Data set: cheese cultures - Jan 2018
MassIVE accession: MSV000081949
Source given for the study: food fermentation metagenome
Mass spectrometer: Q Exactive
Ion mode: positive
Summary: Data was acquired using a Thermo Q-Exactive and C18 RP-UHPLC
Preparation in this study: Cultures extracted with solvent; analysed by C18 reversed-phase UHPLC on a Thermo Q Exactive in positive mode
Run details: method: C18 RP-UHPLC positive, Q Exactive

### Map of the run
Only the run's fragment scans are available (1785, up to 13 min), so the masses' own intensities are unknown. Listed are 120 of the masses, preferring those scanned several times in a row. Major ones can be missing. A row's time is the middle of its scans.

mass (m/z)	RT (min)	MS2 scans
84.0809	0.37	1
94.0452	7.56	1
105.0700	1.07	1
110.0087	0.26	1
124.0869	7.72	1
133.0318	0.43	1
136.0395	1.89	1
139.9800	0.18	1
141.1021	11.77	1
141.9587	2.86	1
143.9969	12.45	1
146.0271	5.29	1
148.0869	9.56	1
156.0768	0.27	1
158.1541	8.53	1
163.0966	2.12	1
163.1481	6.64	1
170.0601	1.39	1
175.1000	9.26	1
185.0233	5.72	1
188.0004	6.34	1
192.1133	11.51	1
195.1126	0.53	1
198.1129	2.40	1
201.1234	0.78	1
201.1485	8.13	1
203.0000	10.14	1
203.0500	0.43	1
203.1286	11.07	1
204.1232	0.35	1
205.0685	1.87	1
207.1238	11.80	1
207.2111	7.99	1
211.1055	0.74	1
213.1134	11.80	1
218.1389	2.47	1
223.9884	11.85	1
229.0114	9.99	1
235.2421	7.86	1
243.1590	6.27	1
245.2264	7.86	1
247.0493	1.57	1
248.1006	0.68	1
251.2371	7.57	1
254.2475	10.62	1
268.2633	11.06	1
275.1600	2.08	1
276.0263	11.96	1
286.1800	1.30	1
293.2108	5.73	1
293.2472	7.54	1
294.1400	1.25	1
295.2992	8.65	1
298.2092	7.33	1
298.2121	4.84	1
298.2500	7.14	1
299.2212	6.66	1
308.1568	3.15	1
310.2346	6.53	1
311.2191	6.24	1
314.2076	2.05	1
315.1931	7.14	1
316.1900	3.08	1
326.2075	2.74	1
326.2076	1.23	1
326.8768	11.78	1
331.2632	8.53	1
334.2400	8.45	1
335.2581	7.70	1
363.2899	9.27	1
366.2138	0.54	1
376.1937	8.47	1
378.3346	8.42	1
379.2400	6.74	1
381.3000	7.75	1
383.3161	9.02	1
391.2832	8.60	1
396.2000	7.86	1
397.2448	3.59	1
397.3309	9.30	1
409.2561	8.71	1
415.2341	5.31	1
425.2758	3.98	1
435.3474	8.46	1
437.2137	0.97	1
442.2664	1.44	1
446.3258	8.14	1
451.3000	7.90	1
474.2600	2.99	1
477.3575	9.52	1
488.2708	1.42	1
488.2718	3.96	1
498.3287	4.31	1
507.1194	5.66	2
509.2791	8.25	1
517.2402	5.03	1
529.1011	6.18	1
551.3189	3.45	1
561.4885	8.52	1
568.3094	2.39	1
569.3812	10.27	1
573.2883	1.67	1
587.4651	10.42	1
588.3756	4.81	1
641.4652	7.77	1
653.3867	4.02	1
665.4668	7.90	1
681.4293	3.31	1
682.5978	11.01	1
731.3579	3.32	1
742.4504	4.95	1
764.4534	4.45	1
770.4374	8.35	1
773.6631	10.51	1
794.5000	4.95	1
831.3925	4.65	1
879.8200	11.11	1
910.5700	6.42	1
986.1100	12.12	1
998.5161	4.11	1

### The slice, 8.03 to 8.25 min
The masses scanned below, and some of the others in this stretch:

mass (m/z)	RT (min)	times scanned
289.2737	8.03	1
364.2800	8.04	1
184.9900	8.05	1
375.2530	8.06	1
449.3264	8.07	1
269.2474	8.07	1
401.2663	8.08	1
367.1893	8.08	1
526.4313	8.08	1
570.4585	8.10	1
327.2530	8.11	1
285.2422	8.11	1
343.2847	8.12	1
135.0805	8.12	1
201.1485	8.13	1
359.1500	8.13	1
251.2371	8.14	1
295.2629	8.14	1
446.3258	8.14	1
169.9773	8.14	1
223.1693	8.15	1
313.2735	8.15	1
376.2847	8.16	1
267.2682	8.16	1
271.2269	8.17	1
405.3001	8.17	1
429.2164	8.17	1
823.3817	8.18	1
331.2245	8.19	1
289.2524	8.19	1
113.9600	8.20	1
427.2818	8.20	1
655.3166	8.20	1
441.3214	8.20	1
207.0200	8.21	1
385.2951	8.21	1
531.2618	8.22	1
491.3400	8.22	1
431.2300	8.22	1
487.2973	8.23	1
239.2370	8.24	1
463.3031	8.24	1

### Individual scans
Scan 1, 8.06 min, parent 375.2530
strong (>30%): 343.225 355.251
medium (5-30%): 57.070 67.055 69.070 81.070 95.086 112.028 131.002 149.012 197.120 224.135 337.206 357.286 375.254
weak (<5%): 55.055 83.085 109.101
Ion formula C23H35O4+; adduct and structure open. This scan alone may not settle the call.

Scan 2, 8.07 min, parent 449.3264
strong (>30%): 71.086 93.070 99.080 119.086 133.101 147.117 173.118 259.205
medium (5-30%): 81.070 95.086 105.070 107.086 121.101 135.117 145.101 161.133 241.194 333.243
Ion formula C27H45O5+; adduct and structure open. Likely class: Glycerolipids.
Peak assignments: 71.086 = C5H11+ | 81.070 = C6H9+ | 93.070 = C7H9+ | 95.086 = C7H11+ | 99.080 = C6H11O+ | 105.070 = C8H9+ | 107.086 = C8H11+ | 119.086 = C9H11+ | 121.101 = C9H13+ | 133.101 = C10H13+ | 135.117 = C10H15+ | 145.101 = C11H13+ | 147.117 = C11H15+ | 161.133 = C12H17+ | 173.118 = C9H17O3+ | 241.194 = C18H25+ | 259.205 = C18H27O+ | 333.243 = C21H33O3+

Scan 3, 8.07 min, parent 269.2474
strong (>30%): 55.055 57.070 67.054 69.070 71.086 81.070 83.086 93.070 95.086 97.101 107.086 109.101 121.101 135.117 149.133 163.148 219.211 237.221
Ion formula C17H33O2+; adduct and structure open. Likely class: Fatty Acyls.
Structure candidates for C17H34O3 [M+H-H2O]+, most likely first: 0.07 methyl 7-hydroxyhexadecanoate, CCCCCCCCCC(O)CCCCCC(=O)OC | 0.07 methyl 10-hydroxyhexadecanoate, CCCCCCC(O)CCCCCCCCC(=O)OC | 0.06 methyl 8-hydroxyhexadecanoate, CCCCCCCCC(O)CCCCCCC(=O)OC | 0.05 methyl 6-hydroxyhexadecanoate, CCCCCCCCCCC(O)CCCCC(=O)OC | 0.03 methyl 9-hydroxyhexadecanoate, CCCCCCCC(O)CCCCCCCC(=O)OC | 0.72 other
Peak assignments: 55.055 = C4H7+ | 57.070 = C4H9+ | 67.054 = C5H7+ | 69.070 = C5H9+ | 71.086 = C5H11+ | 81.070 = C6H9+ | 83.086 = C6H11+ | 93.070 = C7H9+ | 95.086 = C7H11+ | 97.101 = C7H13+ | 107.086 = C8H11+ | 109.101 = C8H13+ | 121.101 = C9H13+ | 135.117 = C10H15+ | 219.211 = C16H27+ | 237.221 = C16H29O+ (loss of CH4O)

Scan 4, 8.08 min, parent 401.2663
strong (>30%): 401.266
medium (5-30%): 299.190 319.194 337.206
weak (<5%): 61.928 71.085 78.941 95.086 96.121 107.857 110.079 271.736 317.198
Ion formula C23H38NaO4+; adduct and structure open. Another ion of the same compound would help confirm this.

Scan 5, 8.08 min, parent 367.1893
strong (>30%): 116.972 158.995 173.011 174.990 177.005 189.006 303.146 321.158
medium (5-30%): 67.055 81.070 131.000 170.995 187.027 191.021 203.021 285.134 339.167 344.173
By mass alone: 81.070 C6H9+, 67.055 C5H7+. No formula scored well. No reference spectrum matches.

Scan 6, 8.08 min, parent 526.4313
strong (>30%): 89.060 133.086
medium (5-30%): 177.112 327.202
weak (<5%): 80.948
Likely formula C27H56O8 ([M+NH4]+, ion C27H60NO8+). Likely class: Organooxygen compounds.
Structure candidates for C27H56O8 [M+NH4]+, most likely first: 0.19 CCCCCCCCCCCCCOCCOCCOCCOCCOCCOCCOCCO | 0.10 CCCCCCCCCCCC(C)OCCOCCOCCOCCOCCOCCOCCO (in silico) | 0.71 other
Peak assignments: 327.202 = C14H31O8+

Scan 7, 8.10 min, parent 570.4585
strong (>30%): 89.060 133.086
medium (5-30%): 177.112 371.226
Likely formula C29H60O9 ([M+NH4]+, ion C29H64NO9+). Likely class: Organooxygen compounds.
Structure candidates for C29H60O9 [M+NH4]+, most likely first: 0.26 CCCCCCCCCCCC(C)OCCOCCOCCOCCOCCOCCOCCOCCO | 0.14 CCCCCCCCCCCCCOCCOCCOCCOCCOCCOCCOCCOCCO | 0.04 CCCCCCCCCCC(CC)OCCOCCOCCOCCOCCOCCOCCOCCO (in silico) | 0.03 CCCCCCC(CCCCCC)OCCOCCOCCOCCOCCOCCOCCOCCO (in silico) | 0.53 other
Peak assignments: 89.060 = C4H9O2+ | 133.086 = C6H13O3+ | 177.112 = C8H17O4+ | 371.226 = C16H35O9+

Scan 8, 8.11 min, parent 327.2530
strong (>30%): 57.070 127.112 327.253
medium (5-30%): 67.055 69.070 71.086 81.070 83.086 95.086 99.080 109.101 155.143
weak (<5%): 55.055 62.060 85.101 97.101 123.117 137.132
Best ion formula, uncertain: C19H35O4+.
Peak assignments: 57.070 = C4H9+ | 67.055 = C5H7+ | 69.070 = C5H9+ | 71.086 = C5H11+ | 81.070 = C6H9+ | 83.086 = C6H11+ | 85.101 = C6H13+ | 95.086 = C7H11+ | 99.080 = C6H11O+ | 109.101 = C8H13+ | 123.117 = C9H15+ | 127.112 = C8H15O+ | 155.143 = C10H19O+ | 327.253 = C19H35O4+ precursor

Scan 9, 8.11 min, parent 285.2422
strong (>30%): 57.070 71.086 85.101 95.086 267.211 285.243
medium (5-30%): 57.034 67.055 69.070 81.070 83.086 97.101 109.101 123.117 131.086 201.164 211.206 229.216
A weak lead: MG 14:0, C17H34O4, [M+H-H2O]+.
Peak assignments: 57.034 = C3H5O+ | 57.070 = C4H9+ | 67.055 = C5H7+ | 69.070 = C5H9+ | 71.086 = C5H11+ | 81.070 = C6H9+ | 83.086 = C6H11+ | 85.101 = C6H13+ | 95.086 = C7H11+ | 97.101 = C7H13+ | 109.101 = C8H13+ | 123.117 = C9H15+ | 131.086 = C10H11+ | 201.164 = C15H21+ | 211.206 = C14H27O+ (loss of C3H6O2) | 229.216 = C14H29O2+ (loss of C3H4O) | 285.243 = C17H33O3+ precursor

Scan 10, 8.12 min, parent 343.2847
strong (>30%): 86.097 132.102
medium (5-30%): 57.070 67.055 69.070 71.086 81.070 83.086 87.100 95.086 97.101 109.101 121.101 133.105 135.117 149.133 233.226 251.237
By mass alone: 135.117 C10H15+, 132.102 C6H14NO2+, 121.101 C9H13+, 109.101 C8H13+, 97.101 C7H13+, 95.086 C7H11+, 86.097 C5H12N+, 83.086 C6H11+, 81.070 C6H9+, 71.086 C5H11+, 69.070 C5H9+, 67.055 C5H7+, 57.070 C4H9+. No formula scored well. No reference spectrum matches.

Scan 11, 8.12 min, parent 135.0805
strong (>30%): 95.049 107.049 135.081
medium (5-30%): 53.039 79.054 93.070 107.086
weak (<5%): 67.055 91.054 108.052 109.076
Ion formula C9H11O+; adduct and structure open. Likely class: Phenol ethers.
Peak assignments: 53.039 = C4H5+ (loss of C5H6O) | 79.054 = C6H7+ (loss of C3H4O) | 91.054 = C7H7+ (loss of C2H4O) | 93.070 = C7H9+ (loss of C2H2O) | 95.049 = C6H7O+ (loss of C3H4) | 107.049 = C7H7O+ (loss of C2H4) | 107.086 = C8H11+ (loss of CO) | 135.081 = C9H11O+ precursor

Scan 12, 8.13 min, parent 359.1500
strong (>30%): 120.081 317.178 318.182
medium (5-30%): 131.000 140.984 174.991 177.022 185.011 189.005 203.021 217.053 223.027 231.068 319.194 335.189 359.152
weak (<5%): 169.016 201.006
Reads as metal adduct ion. This scan alone may not settle the call.

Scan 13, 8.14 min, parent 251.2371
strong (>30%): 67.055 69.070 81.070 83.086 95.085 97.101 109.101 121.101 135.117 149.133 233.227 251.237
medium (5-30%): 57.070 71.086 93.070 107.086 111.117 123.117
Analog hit: FA 18:1 | [M+H-H2O]+ | delta -14.0157 | -CH2. That gives C17H31O+.
Peak assignments: 57.070 = C4H9+ | 67.055 = C5H7+ | 69.070 = C5H9+ | 71.086 = C5H11+ | 81.070 = C6H9+ | 83.086 = C6H11+ | 93.070 = C7H9+ | 95.085 = C7H11+ | 97.101 = C7H13+ | 107.086 = C8H11+ | 109.101 = C8H13+ | 111.117 = C8H15+ | 121.101 = C9H13+ | 123.117 = C9H15+ | 135.117 = C10H15+ | 149.133 = C11H17+ | 233.227 = C17H29+ (loss of H2O) | 251.237 = C17H31O+ precursor

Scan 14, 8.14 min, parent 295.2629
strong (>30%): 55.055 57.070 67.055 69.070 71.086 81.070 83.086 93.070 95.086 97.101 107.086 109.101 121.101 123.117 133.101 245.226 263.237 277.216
A weak lead: FA 18:1;O methyl ester, C19H36O3, [M+H-H2O]+.
Peak assignments: 55.055 = C4H7+ | 57.070 = C4H9+ | 67.055 = C5H7+ | 69.070 = C5H9+ | 71.086 = C5H11+ | 81.070 = C6H9+ | 83.086 = C6H11+ | 93.070 = C7H9+ | 95.086 = C7H11+ | 97.101 = C7H13+ | 107.086 = C8H11+ | 109.101 = C8H13+ | 121.101 = C9H13+ | 123.117 = C9H15+ | 133.101 = C10H13+ | 245.226 = C18H29+ | 263.237 = C18H31O+ (loss of CH4O)

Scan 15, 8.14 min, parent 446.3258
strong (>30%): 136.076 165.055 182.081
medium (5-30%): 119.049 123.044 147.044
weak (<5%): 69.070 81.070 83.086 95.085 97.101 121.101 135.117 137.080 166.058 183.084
Ion formula C27H44NO4+; adduct and structure open. Likely class: Carboxylic acids and derivatives.
Peak assignments: 119.049 = C8H7O+ | 123.044 = C7H7O2+ | 136.076 = C8H10NO+ | 147.044 = C9H7O2+ | 165.055 = C9H9O3+ | 182.081 = C9H12NO3+

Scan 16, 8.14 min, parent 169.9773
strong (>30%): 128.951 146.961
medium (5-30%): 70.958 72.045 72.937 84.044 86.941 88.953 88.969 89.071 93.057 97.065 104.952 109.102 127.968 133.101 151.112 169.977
Reads as inorganic or metal-containing ion.

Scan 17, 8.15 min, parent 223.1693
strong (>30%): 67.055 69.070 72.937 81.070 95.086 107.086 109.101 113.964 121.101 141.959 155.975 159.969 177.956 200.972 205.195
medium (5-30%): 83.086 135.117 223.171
Likely formula C14H22O2 ([M+H]+, ion C14H23O2+).
Peak assignments: 67.055 = C5H7+ | 69.070 = C5H9+ | 81.070 = C6H9+ | 83.086 = C6H11+ | 95.086 = C7H11+ | 107.086 = C8H11+ | 109.101 = C8H13+ | 121.101 = C9H13+ | 135.117 = C10H15+ (loss of C4H8O2) | 223.171 = C14H23O2+ precursor

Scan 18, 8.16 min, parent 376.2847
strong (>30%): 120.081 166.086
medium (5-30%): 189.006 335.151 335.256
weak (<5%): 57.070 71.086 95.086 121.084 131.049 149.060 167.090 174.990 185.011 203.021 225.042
[M+H]+, C23H37NO3, CCCCCCCCCCCCCC(=O)NC(Cc1ccccc1)C(=O)O, N-Tetradecanoylphenylalanine [level 2] Chain, branch and double-bond positions are not determined.
Peak assignments: 57.070 = C4H9+ | 71.086 = C5H11+ | 95.086 = C7H11+ | 120.081 = C8H10N+ | 131.049 = C9H7O+ | 149.060 = C9H9O2+ | 166.086 = C9H12NO2+

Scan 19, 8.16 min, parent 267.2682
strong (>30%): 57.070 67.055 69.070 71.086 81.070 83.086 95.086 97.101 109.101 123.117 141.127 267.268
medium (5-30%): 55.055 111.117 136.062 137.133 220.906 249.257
Ion formula C18H35O+; adduct and structure open. Likely class: Fatty Acyls.
Peak assignments: 55.055 = C4H7+ | 57.070 = C4H9+ | 67.055 = C5H7+ | 69.070 = C5H9+ | 71.086 = C5H11+ | 81.070 = C6H9+ | 83.086 = C6H11+ | 95.086 = C7H11+ | 97.101 = C7H13+ | 109.101 = C8H13+ | 111.117 = C8H15+ | 123.117 = C9H15+ | 137.133 = C10H17+ | 141.127 = C9H17O+ | 267.268 = C18H35O+ precursor

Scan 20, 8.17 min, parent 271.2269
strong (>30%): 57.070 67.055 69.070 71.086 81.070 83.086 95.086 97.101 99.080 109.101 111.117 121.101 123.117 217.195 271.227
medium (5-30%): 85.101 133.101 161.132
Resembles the [M+H]+ spectrum of FA 18:2;O (m/z 297.2424); the precursor differs by -C2H2. So [M+H]+ of C16H30O3. Probably C2H2 fewer; the site is not known. The link is tentative.
Peak assignments: 57.070 = C4H9+ | 67.055 = C5H7+ | 69.070 = C5H9+ | 71.086 = C5H11+ | 81.070 = C6H9+ | 83.086 = C6H11+ | 85.101 = C6H13+ | 95.086 = C7H11+ | 97.101 = C7H13+ | 99.080 = C6H11O+ | 109.101 = C8H13+ | 111.117 = C8H15+ | 121.101 = C9H13+ | 123.117 = C9H15+ | 133.101 = C10H13+ | 217.195 = C16H25+ (loss of 3 H2O) | 271.227 = C16H31O3+ precursor

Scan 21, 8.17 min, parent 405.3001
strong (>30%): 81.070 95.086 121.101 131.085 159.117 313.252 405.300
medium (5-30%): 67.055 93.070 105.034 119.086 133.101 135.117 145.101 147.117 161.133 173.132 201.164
Ion formula C25H41O4+; adduct and structure open. Likely class: Glycerolipids.
Peak assignments: 67.055 = C5H7+ | 81.070 = C6H9+ | 93.070 = C7H9+ | 95.086 = C7H11+ | 105.034 = C7H5O+ | 119.086 = C9H11+ | 121.101 = C9H13+ | 131.085 = C10H11+ | 133.101 = C10H13+ | 135.117 = C10H15+ | 145.101 = C11H13+ | 147.117 = C11H15+ | 159.117 = C12H15+ | 161.133 = C12H17+ | 173.132 = C13H17+ | 201.164 = C15H21+ | 313.252 = C22H33O+ (loss of C3H8O3) | 405.300 = C25H41O4+ precursor

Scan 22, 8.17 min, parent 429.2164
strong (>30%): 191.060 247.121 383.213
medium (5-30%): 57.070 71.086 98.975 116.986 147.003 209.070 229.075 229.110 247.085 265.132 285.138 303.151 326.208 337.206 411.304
By mass alone: 71.086 C5H11+, 57.070 C4H9+. Tentative formulas, best first: C19H33N4O5S+, score 0.32. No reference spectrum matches.

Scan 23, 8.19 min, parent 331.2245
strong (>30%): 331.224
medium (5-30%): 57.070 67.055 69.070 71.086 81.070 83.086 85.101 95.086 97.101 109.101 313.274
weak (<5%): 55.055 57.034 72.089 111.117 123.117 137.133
Best ion formula, uncertain: C19H32NaO3+.
Peak assignments: 55.055 = C4H7+ | 57.034 = C3H5O+ | 57.070 = C4H9+ | 67.055 = C5H7+ | 69.070 = C5H9+ | 71.086 = C5H11+ | 81.070 = C6H9+ | 83.086 = C6H11+ | 85.101 = C6H13+ | 95.086 = C7H11+ | 97.101 = C7H13+ | 109.101 = C8H13+ | 111.117 = C8H15+ | 123.117 = C9H15+ | 137.133 = C10H17+ | 331.224 = C19H32NaO3+ precursor

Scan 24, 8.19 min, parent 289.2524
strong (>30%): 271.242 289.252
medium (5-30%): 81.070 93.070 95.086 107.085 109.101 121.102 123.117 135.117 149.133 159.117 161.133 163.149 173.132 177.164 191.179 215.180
Ion formula C20H33O+; adduct and structure open. Likely class: Fatty Acyls.
Peak assignments: 81.070 = C6H9+ | 93.070 = C7H9+ | 95.086 = C7H11+ | 107.085 = C8H11+ | 109.101 = C8H13+ | 121.102 = C9H13+ | 123.117 = C9H15+ | 135.117 = C10H15+ | 149.133 = C11H17+ | 159.117 = C12H15+ | 161.133 = C12H17+ | 163.149 = C12H19+ | 173.132 = C13H17+ | 177.164 = C13H21+ | 191.179 = C14H23+ (loss of C6H10O) | 215.180 = C16H23+ (loss of C4H10O) | 271.242 = C20H31+ (loss of H2O) | 289.252 = C20H33O+ precursor

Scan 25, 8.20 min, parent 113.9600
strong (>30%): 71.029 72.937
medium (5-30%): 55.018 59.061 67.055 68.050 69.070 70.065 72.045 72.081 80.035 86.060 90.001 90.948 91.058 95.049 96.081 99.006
No formula scored well. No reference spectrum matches.

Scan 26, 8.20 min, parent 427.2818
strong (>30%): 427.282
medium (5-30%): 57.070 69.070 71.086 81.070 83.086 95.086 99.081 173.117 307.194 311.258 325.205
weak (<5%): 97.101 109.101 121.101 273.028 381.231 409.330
Ion formula C25H40NaO4+; adduct and structure open. Another ion of the same compound would help confirm this.
Peak assignments: 57.070 = C4H9+ | 69.070 = C5H9+ | 71.086 = C5H11+ | 81.070 = C6H9+ | 83.086 = C6H11+ | 95.086 = C7H11+ | 97.101 = C7H13+ | 99.081 = C6H11O+ | 109.101 = C8H13+ | 121.101 = C9H13+ | 173.117 = C9H17O3+ | 311.258 = C19H35O3+ | 427.282 = C25H40NaO4+ precursor

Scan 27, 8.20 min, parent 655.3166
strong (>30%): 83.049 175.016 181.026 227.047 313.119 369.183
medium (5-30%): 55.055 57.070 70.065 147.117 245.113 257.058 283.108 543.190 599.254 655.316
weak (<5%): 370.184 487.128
Mass differences fit C4H8 to 599.254. By mass alone: 147.117 C11H15+, 83.049 C5H7O+, 70.065 C4H8N+, 57.070 C4H9+, 55.055 C4H7+. Tentative formulas, best first: C40H44N2NaO5+, score 0.16. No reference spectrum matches.

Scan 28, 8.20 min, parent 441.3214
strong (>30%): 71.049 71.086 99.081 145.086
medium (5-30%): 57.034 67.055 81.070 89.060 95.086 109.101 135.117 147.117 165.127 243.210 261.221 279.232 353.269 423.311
Best ion formula, uncertain: C25H45O6+.
Peak assignments: 57.034 = C3H5O+ | 67.055 = C5H7+ | 71.049 = C4H7O+ | 71.086 = C5H11+ | 81.070 = C6H9+ | 95.086 = C7H11+ | 99.081 = C6H11O+ | 109.101 = C8H13+ | 135.117 = C10H15+ | 145.086 = C7H13O3+ | 147.117 = C11H15+ | 165.127 = C11H17O+ | 261.221 = C18H29O+ | 279.232 = C18H31O2+ | 353.269 = C21H37O4+ (loss of C4H8O2) | 423.311 = C25H43O5+ (loss of H2O)

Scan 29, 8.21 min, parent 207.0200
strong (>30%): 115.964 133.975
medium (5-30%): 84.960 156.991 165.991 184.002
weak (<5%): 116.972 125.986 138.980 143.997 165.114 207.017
Reads as inorganic or metal-containing ion. This scan alone may not settle the call.

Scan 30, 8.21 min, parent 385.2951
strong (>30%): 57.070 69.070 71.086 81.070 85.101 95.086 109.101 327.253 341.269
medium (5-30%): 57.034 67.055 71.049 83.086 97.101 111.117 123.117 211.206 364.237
Best ion formula, uncertain: C22H41O5+.
Peak assignments: 57.034 = C3H5O+ | 57.070 = C4H9+ | 67.055 = C5H7+ | 69.070 = C5H9+ | 71.049 = C4H7O+ | 71.086 = C5H11+ | 81.070 = C6H9+ | 83.086 = C6H11+ | 85.101 = C6H13+ | 95.086 = C7H11+ | 97.101 = C7H13+ | 109.101 = C8H13+ | 111.117 = C8H15+ | 123.117 = C9H15+ | 211.206 = C14H27O+ | 327.253 = C19H35O4+ (loss of C3H6O) | 341.269 = C20H37O4+ (loss of C2H4O)

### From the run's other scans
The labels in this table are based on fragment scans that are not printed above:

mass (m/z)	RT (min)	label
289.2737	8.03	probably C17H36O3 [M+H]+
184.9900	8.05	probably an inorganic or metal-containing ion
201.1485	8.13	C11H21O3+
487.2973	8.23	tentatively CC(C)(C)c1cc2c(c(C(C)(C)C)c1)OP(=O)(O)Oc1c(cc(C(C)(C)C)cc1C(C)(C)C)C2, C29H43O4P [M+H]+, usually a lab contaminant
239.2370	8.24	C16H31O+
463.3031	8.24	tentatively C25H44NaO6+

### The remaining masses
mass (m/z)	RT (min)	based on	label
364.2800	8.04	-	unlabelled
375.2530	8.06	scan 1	probably C23H35O4+
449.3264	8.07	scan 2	C27H45O5+
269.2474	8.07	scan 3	C17H33O2+
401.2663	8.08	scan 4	probably C23H38NaO4+
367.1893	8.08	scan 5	unlabelled
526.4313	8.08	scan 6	probably C27H56O8 [M+NH4]+
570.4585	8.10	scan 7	probably C29H60O9 [M+NH4]+
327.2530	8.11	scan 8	tentatively C19H35O4+
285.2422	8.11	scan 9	tentatively MG 14:0, C17H34O4 [M+H-H2O]+
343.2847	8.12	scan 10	unlabelled
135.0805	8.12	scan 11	C9H11O+
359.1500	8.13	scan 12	probably a metal adduct ion
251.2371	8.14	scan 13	C17H31O+
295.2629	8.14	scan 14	tentatively FA 18:1;O methyl ester, C19H36O3 [M+H-H2O]+
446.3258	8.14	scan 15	C27H44NO4+
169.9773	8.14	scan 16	probably an inorganic or metal-containing ion
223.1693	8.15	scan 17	probably C14H22O2 [M+H]+
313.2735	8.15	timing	probably [M+H]+ of the molecule that gives 295.2629 (tentatively FA 18:1;O methyl ester)
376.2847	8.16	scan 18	putatively N-Tetradecanoylphenylalanine or an isomer, C23H37NO3 [M+H]+
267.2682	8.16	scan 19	C18H35O+
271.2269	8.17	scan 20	probably C16H30O3 [M+H]+
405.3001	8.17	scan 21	C25H41O4+
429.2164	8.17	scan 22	unlabelled
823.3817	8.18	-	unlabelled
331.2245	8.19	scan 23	tentatively C19H32NaO3+
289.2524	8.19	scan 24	C20H33O+
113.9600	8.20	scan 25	unlabelled
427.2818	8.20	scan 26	probably C25H40NaO4+
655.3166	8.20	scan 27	unlabelled
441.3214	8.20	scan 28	tentatively C25H45O6+
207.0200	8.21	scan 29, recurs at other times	probably an inorganic or metal-containing ion (perhaps background, or a peak's tail)
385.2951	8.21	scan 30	tentatively C22H41O5+
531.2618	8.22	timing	probably [M+2Na-H]+ of the molecule that gives 487.2973 (C29H43O4P), usually a lab contaminant
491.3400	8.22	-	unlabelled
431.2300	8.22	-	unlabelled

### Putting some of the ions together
- At 8.14 min, 2 masses probably come from one molecule, tentatively FA 18:1;O methyl ester (C19H36O3): 295.2629 [M+H-H2O]+ and 313.2735 [M+H]+.
- At 8.23 min, 2 masses probably come from one molecule, tentatively CC(C)(C)c1cc2c(c(C(C)(C)C)c1)OP(=O)(O)Oc1c(cc(C(C)(C)C)cc1C(C)(C)C)C2 (C29H43O4P), usually a lab contaminant: 487.2973 [M+H]+ and 531.2618 [M+2Na-H]+.